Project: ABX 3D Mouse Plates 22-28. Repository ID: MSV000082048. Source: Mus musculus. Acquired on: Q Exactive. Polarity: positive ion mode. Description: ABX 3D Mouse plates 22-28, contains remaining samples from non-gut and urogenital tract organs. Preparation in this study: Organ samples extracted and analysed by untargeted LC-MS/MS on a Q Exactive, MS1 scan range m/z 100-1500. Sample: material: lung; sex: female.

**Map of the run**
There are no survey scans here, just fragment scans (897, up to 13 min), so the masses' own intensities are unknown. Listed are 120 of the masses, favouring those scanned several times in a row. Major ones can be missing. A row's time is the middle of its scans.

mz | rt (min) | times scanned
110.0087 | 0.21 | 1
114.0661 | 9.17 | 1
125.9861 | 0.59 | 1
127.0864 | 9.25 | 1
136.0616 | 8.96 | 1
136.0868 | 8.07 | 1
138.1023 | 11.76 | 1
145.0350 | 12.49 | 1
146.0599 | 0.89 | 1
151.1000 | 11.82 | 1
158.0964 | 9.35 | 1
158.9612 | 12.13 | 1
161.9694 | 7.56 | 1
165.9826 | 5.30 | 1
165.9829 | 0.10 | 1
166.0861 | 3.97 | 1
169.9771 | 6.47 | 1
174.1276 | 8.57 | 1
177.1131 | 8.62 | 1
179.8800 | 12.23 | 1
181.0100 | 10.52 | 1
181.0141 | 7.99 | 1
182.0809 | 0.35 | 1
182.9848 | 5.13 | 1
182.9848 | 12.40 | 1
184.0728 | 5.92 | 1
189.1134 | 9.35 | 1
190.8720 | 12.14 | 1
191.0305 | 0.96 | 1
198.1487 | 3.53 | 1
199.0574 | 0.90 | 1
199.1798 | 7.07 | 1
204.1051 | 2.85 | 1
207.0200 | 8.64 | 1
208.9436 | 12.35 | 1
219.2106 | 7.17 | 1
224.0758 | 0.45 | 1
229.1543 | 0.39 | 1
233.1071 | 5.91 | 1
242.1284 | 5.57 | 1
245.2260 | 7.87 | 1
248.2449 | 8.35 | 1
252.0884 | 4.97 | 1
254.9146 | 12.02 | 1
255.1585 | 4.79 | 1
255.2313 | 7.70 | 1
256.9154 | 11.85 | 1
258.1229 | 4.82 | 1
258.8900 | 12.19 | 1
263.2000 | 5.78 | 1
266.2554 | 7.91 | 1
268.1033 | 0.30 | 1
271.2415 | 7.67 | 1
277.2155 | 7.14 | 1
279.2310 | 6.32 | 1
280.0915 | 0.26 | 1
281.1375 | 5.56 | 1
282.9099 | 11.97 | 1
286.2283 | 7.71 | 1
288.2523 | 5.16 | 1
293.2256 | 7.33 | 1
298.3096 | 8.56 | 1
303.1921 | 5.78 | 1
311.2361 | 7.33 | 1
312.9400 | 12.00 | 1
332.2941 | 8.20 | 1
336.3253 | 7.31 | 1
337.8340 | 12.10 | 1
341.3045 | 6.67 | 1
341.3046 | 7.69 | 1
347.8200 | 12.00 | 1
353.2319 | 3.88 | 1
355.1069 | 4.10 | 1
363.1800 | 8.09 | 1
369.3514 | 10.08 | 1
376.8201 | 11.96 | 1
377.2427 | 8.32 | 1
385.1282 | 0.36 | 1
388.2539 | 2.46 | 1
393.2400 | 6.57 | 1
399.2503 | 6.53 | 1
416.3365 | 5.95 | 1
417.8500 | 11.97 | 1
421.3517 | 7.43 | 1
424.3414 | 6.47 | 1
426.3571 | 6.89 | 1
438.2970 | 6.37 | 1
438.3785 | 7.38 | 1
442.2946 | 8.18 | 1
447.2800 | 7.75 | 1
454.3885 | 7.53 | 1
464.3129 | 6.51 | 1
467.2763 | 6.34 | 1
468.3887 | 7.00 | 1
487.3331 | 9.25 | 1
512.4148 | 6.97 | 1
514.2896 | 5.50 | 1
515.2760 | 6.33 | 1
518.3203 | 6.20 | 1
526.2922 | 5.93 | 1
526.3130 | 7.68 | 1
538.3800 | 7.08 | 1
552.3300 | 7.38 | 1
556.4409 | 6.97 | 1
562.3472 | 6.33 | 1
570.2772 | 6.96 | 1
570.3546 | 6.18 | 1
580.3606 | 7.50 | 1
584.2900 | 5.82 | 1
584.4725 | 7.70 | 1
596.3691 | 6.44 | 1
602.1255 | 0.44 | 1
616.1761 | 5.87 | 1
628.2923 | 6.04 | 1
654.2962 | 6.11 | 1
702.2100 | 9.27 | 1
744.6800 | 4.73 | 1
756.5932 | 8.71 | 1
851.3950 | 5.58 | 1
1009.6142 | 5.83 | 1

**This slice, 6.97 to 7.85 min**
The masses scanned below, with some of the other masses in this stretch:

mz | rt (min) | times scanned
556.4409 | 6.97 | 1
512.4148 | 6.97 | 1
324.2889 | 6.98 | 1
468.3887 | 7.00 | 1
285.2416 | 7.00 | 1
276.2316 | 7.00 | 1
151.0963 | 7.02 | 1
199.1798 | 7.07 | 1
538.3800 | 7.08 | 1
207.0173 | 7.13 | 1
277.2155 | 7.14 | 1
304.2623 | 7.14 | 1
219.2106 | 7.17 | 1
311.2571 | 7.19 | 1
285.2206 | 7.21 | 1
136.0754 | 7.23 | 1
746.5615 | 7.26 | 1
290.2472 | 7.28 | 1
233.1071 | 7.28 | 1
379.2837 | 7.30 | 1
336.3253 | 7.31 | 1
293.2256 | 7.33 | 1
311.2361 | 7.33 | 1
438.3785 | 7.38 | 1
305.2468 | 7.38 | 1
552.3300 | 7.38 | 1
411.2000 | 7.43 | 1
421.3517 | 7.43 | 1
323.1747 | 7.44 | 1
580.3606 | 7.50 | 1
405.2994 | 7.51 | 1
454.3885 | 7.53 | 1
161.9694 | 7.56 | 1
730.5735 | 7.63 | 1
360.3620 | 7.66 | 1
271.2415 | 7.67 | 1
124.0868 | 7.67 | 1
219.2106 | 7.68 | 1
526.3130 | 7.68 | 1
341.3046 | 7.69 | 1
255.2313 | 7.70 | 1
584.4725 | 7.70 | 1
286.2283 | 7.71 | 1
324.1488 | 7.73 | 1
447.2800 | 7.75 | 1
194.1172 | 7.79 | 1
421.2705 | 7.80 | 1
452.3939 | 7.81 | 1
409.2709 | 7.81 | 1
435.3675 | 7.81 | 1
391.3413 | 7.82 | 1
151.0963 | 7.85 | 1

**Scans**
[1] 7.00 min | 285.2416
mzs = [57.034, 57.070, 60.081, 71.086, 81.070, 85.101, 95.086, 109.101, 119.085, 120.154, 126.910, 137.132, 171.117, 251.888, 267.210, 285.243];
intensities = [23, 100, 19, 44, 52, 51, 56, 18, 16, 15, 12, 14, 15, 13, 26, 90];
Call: Composition C17H33O3+; not identified further. (p = 0.96).
Fragment ions: 285.243 C17H33O3+ (precursor); 137.132 C10H17+; 119.085 C9H11+; 109.101 C8H13+; 95.086 C7H11+; 85.101 C6H13+; 81.070 C6H9+; 71.086 C5H11+; 57.070 C4H9+; 57.034 C3H5O+

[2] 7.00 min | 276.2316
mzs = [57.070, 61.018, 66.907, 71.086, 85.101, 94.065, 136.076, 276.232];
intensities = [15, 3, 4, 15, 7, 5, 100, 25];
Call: Ion C18H30NO+, likely [M+H]+ of C18H29NO; structure open. (p = 0.75).
Fragment ions: 276.232 C18H30NO+ (precursor); 136.076 C8H10NO+; 94.065 C6H8N+; 85.101 C6H13+; 71.086 C5H11+; 57.070 C4H9+

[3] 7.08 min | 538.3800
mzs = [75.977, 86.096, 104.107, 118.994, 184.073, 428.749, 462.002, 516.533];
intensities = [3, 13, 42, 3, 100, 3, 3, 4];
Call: Low-mass fragments fit 104.107 C5H14NO+, 86.096 C5H12N+. Possible markers: 104.107 (choline). No formula scored well. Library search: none.

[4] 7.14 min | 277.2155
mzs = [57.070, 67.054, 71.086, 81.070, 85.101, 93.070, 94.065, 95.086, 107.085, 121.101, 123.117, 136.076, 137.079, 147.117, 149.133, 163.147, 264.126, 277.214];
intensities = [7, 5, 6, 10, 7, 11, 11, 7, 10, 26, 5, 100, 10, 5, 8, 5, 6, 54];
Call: Low-mass fragments fit 149.133 C11H17+, 147.117 C11H15+, 121.101 C9H13+, 107.085 C8H11+, 95.086 C7H11+, 93.070 C7H9+, 85.101 C6H13+, 81.070 C6H9+, 71.086 C5H11+, 57.070 C4H9+. No formula scored well. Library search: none.

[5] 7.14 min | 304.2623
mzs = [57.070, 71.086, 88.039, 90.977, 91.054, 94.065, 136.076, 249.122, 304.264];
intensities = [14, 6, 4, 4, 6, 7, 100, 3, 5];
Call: Composition C20H34NO+; not identified further. (p = 0.99).
Fragment ions: 304.264 C20H34NO+ (precursor); 136.076 C8H10NO+; 94.065 C6H8N+; 91.054 C7H7+; 71.086 C5H11+; 57.070 C4H9+
Ranked candidates for C20H33NO [M+H]+: N-(4-dodecylphenyl)acetamide, CCCCCCCCCCCCc1ccc(NC(C)=O)cc1 (0.10); something else (0.90)

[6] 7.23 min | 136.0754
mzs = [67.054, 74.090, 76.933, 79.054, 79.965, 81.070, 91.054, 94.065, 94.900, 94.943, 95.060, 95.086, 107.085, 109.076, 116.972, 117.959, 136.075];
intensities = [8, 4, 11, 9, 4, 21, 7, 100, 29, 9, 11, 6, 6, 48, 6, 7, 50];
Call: Composition C8H10NO+; not identified further. (p = 0.94).
Fragment ions: 136.075 C8H10NO+ (precursor); 94.065 C6H8N+; 91.054 C7H7+; 81.070 C6H9+; 79.054 C6H7+; 67.054 C5H7+

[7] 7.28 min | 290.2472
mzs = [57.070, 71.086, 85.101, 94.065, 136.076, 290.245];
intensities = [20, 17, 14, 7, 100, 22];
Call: Ion C19H32NO+, likely [M+H]+ of C19H31NO; structure open. (p = 0.97).
Fragment ions: 290.245 C19H32NO+ (precursor); 136.076 C8H10NO+; 94.065 C6H8N+; 85.101 C6H13+; 71.086 C5H11+; 57.070 C4H9+

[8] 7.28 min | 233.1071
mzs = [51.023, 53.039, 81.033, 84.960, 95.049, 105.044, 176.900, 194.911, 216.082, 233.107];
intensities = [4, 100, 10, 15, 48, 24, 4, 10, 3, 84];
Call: Ion C16H13N2+, likely [M+H]+ of C16H12N2; structure open. (p = 0.91).
Fragment ions: 233.107 C16H13N2+ (precursor); 105.044 C6H5N2+; 53.039 C4H5+

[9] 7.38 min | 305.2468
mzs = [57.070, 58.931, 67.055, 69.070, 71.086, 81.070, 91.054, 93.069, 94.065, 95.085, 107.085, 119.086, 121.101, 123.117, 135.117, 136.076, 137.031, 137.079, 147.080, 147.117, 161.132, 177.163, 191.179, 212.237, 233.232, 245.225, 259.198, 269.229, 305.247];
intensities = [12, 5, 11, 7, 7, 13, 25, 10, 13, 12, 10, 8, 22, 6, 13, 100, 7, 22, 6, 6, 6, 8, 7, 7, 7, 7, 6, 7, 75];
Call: Ion formula probably C20H33O2+.

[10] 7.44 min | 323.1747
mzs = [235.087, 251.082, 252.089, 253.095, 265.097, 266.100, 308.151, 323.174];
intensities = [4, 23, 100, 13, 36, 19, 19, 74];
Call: [M+H]+ of C20H22N2O2; a weak lead is 1-(methylamino)-4-(pentylamino)anthracene-9,10-dione, CCCCCNc1ccc(NC)c2c1C(=O)c1ccccc1C2=O or something close to it. (p = 0.52). Likely class: Anthracenes.
Fragment ions: 323.174 C20H23N2O2+ (precursor); 308.151 C19H20N2O2+•; 265.097 C16H13N2O2+; 252.089 C15H12N2O2+•; 251.082 C15H11N2O2+
Ranked candidates for C20H22N2O2 [M+H]+: 1-(methylamino)-4-(pentylamino)anthracene-9,10-dione, CCCCCNc1ccc(NC)c2c1C(=O)c1ccccc1C2=O (0.13); something else (0.87)

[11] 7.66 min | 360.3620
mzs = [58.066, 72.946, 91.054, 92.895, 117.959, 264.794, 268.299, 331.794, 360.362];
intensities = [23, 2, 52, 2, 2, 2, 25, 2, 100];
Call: Composition C25H46N+; not identified further. (p = 1.00). Likely class: Benzene and substituted derivatives.
Fragment ions: 360.362 C25H46N+ (precursor); 268.299 C18H38N+; 91.054 C7H7+; 58.066 C3H8N+

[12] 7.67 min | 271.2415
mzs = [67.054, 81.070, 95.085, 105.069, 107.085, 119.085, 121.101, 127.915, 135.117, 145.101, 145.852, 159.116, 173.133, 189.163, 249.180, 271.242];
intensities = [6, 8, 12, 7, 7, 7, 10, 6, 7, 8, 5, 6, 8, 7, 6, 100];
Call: Composition C20H31+; not identified further. (p = 1.00).
Fragment ions: 271.242 C20H31+ (precursor); 189.163 C14H21+; 173.133 C13H17+; 159.116 C12H15+; 145.101 C11H13+; 135.117 C10H15+; 121.101 C9H13+; 119.085 C9H11+; 107.085 C8H11+; 105.069 C8H9+; 95.085 C7H11+; 81.070 C6H9+; 67.054 C5H7+

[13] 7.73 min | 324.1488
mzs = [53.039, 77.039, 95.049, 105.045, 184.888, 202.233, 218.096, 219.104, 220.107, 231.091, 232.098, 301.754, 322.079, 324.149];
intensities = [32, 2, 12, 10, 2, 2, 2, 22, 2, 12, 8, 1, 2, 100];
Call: Tentatively N-phenyl-4-phenyldiazenylnaphthalen-1-amine, c1ccc(N=Nc2ccc(Nc3ccccc3)c3ccccc23)cc1 (C22H17N3, [M+H]+). (p = 0.56).
Fragment ions: 324.149 C22H18N3+ (precursor); 232.098 C16H12N2+•; 231.091 C16H11N2+; 219.104 C16H13N+•; 218.096 C16H12N+; 105.045 C6H5N2+; 77.039 C6H5+; 53.039 C4H5+
Ranked candidates for C22H17N3 [M+H]+: N-phenyl-4-phenyldiazenylnaphthalen-1-amine, c1ccc(N=Nc2ccc(Nc3ccccc3)c3ccccc23)cc1 (0.56); (2,5-diphenyl-1H-pyrrol-3-yl)-phenyldiazene, c1ccc(N=Nc2cc(-c3ccccc3)[nH]c2-c2ccccc2)cc1 (0.18); something else (0.26)

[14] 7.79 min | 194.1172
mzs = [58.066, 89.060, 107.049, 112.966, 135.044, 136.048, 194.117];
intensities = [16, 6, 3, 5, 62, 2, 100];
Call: Tentatively (4-carboxyphenyl)methyl-trimethylazanium, C[N+](C)(C)Cc1ccc(C(=O)O)cc1 (C11H16NO2, [M]+). (p = 0.57).
Fragment ions: 194.117 C11H16NO2+ (precursor); 135.044 C8H7O2+; 107.049 C7H7O+; 58.066 C3H8N+
Ranked candidates for C11H16NO2 [M]+: (4-carboxyphenyl)methyl-trimethylazanium, C[N+](C)(C)Cc1ccc(C(=O)O)cc1 (0.57); (3-carboxyphenyl)methyl-trimethylazanium, C[N+](C)(C)Cc1cccc(C(=O)O)c1 (0.06); something else (0.37)

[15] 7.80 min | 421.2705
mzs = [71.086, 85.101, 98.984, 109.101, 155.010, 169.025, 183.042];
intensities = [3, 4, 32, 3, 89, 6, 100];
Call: Ion formula probably C21H42O6P+. (p = 0.58).
Fragment ions: 183.042 C5H12O5P+; 169.025 C4H10O5P+; 155.010 C3H8O5P+; 98.984 H4O4P+

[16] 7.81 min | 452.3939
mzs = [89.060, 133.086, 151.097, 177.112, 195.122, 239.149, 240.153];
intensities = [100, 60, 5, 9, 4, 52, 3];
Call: [M+NH4]+ of C24H50O6; probably CCCCCCCCCCCCCCOCCOCCOCCOCCOCCO or a near isomer. (p = 0.75).
Fragment ions: 239.149 C10H23O6+; 151.097 C6H15O4+

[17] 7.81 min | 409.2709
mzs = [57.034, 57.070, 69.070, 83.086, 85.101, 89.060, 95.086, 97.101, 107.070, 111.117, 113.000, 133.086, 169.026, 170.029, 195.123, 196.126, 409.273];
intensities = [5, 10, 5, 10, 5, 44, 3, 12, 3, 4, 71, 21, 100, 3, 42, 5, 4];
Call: Ion C20H42O6P+, likely [M+H]+ of C20H41O6P; structure open. A better scan would help confirm this. (p = 0.84).
Fragment ions: 409.273 C20H42O6P+ (precursor); 169.026 C4H10O5P+; 133.086 C6H13O3+; 113.000 CH6O4P+; 111.117 C8H15+; 97.101 C7H13+; 89.060 C4H9O2+; 85.101 C6H13+; 83.086 C6H11+; 69.070 C5H9+; 57.070 C4H9+; 57.034 C3H5O+
Ranked candidates for C20H41O6P [M+H]+: CCCCCCCCCCCCCCCC1OCC(COP(=O)(O)OC)O1 (in silico) (0.15); something else (0.85)

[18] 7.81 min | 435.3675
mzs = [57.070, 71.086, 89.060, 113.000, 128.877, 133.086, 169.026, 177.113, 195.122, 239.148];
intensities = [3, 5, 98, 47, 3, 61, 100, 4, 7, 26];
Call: Elutes with scan 16, and together they fit one molecule, C24H50O6, as [M+NH4]+ there and [M+H]+ here. The ion is then C24H51O6+.
Fragment ions: 239.148 C10H23O6+; 195.122 C8H19O5+; 71.086 C5H11+

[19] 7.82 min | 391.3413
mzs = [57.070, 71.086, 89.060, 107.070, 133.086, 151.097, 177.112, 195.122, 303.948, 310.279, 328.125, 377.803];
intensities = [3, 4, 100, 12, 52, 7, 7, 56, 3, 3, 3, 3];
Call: [M+H]+ of C22H46O5; probably 2-[2-[2-(2-tetradecoxyethoxy)ethoxy]ethoxy]ethanol, CCCCCCCCCCCCCCOCCOCCOCCOCCO or a near isomer. (p = 0.72). Likely class: Organooxygen compounds.
Fragment ions: 195.122 C8H19O5+; 151.097 C6H15O4+; 107.070 C4H11O3+

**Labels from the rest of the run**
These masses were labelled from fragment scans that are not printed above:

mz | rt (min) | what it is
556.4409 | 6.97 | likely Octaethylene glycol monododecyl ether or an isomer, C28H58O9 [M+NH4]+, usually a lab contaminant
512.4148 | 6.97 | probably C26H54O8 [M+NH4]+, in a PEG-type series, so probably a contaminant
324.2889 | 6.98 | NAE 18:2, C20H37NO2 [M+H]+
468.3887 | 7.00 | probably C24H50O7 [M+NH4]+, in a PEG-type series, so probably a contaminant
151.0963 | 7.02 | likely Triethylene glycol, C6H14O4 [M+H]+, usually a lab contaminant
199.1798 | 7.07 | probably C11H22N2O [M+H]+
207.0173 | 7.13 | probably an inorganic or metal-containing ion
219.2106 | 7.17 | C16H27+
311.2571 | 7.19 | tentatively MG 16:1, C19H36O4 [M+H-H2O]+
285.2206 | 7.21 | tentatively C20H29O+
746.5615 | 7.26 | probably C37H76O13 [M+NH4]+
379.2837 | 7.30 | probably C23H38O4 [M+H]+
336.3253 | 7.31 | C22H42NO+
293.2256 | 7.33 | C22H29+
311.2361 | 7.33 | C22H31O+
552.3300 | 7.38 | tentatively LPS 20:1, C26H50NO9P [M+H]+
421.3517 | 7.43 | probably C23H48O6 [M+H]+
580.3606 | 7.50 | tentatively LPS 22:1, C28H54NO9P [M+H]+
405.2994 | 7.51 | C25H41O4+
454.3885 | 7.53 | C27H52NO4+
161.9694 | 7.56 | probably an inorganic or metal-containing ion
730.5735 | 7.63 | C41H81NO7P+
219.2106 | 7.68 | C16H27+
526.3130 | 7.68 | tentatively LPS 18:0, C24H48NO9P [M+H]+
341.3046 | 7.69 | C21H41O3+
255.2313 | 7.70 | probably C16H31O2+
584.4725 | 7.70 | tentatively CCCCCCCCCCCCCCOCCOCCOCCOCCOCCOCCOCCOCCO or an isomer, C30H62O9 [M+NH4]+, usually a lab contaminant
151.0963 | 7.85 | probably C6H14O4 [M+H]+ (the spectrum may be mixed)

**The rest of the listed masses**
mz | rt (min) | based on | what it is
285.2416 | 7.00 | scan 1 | C17H33O3+
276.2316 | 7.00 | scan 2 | probably C18H29NO [M+H]+
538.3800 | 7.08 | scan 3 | unknown
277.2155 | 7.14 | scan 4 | unknown
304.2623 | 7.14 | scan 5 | C20H34NO+
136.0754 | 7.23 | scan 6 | C8H10NO+
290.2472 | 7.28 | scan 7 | probably C19H31NO [M+H]+
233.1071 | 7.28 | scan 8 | probably C16H12N2 [M+H]+
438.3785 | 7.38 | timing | probably [M+NH4]+ of the molecule that gives 421.3517 (C23H48O6)
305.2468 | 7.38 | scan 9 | tentatively C20H33O2+
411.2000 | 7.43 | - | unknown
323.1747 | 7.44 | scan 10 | tentatively 1-(methylamino)-4-(pentylamino)anthracene-9,10-dione or an isomer, C20H22N2O2 [M+H]+
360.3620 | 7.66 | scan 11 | C25H46N+
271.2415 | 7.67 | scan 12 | C20H31+
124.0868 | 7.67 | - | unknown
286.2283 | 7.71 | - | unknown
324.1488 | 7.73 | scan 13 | tentatively N-phenyl-4-phenyldiazenylnaphthalen-1-amine, C22H17N3 [M+H]+, usually a lab contaminant
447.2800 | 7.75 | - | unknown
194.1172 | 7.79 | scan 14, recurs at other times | tentatively (4-carboxyphenyl)methyl-trimethylazanium, C11H16NO2 [M]+, usually a lab contaminant (perhaps background, or a peak's tail)
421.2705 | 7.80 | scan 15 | tentatively C21H42O6P+
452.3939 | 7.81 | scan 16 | likely CCCCCCCCCCCCCCOCCOCCOCCOCCOCCO or an isomer, C24H50O6 [M+NH4]+, usually a lab contaminant
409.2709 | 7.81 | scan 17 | probably C20H41O6P [M+H]+
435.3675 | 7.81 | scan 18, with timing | probably [M+H]+ of the molecule that gives 452.3939 (likely CCCCCCCCCCCCCCOCCOCCOCCOCCOCCO or an isomer), usually a lab contaminant
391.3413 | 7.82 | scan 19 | likely 2-[2-[2-(2-tetradecoxyethoxy)ethoxy]ethoxy]ethanol or an isomer, C22H46O5 [M+H]+, usually a lab contaminant

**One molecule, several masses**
- At 7.43 min, 2 masses probably come from one molecule, C23H48O6: 421.3517 [M+H]+ and 438.3785 [M+NH4]+.
- At 7.81 min, 2 masses probably come from one molecule, likely CCCCCCCCCCCCCCOCCOCCOCCOCCOCCO or an isomer (C24H50O6), usually a lab contaminant: 452.3939 [M+NH4]+ and 435.3675 [M+H]+.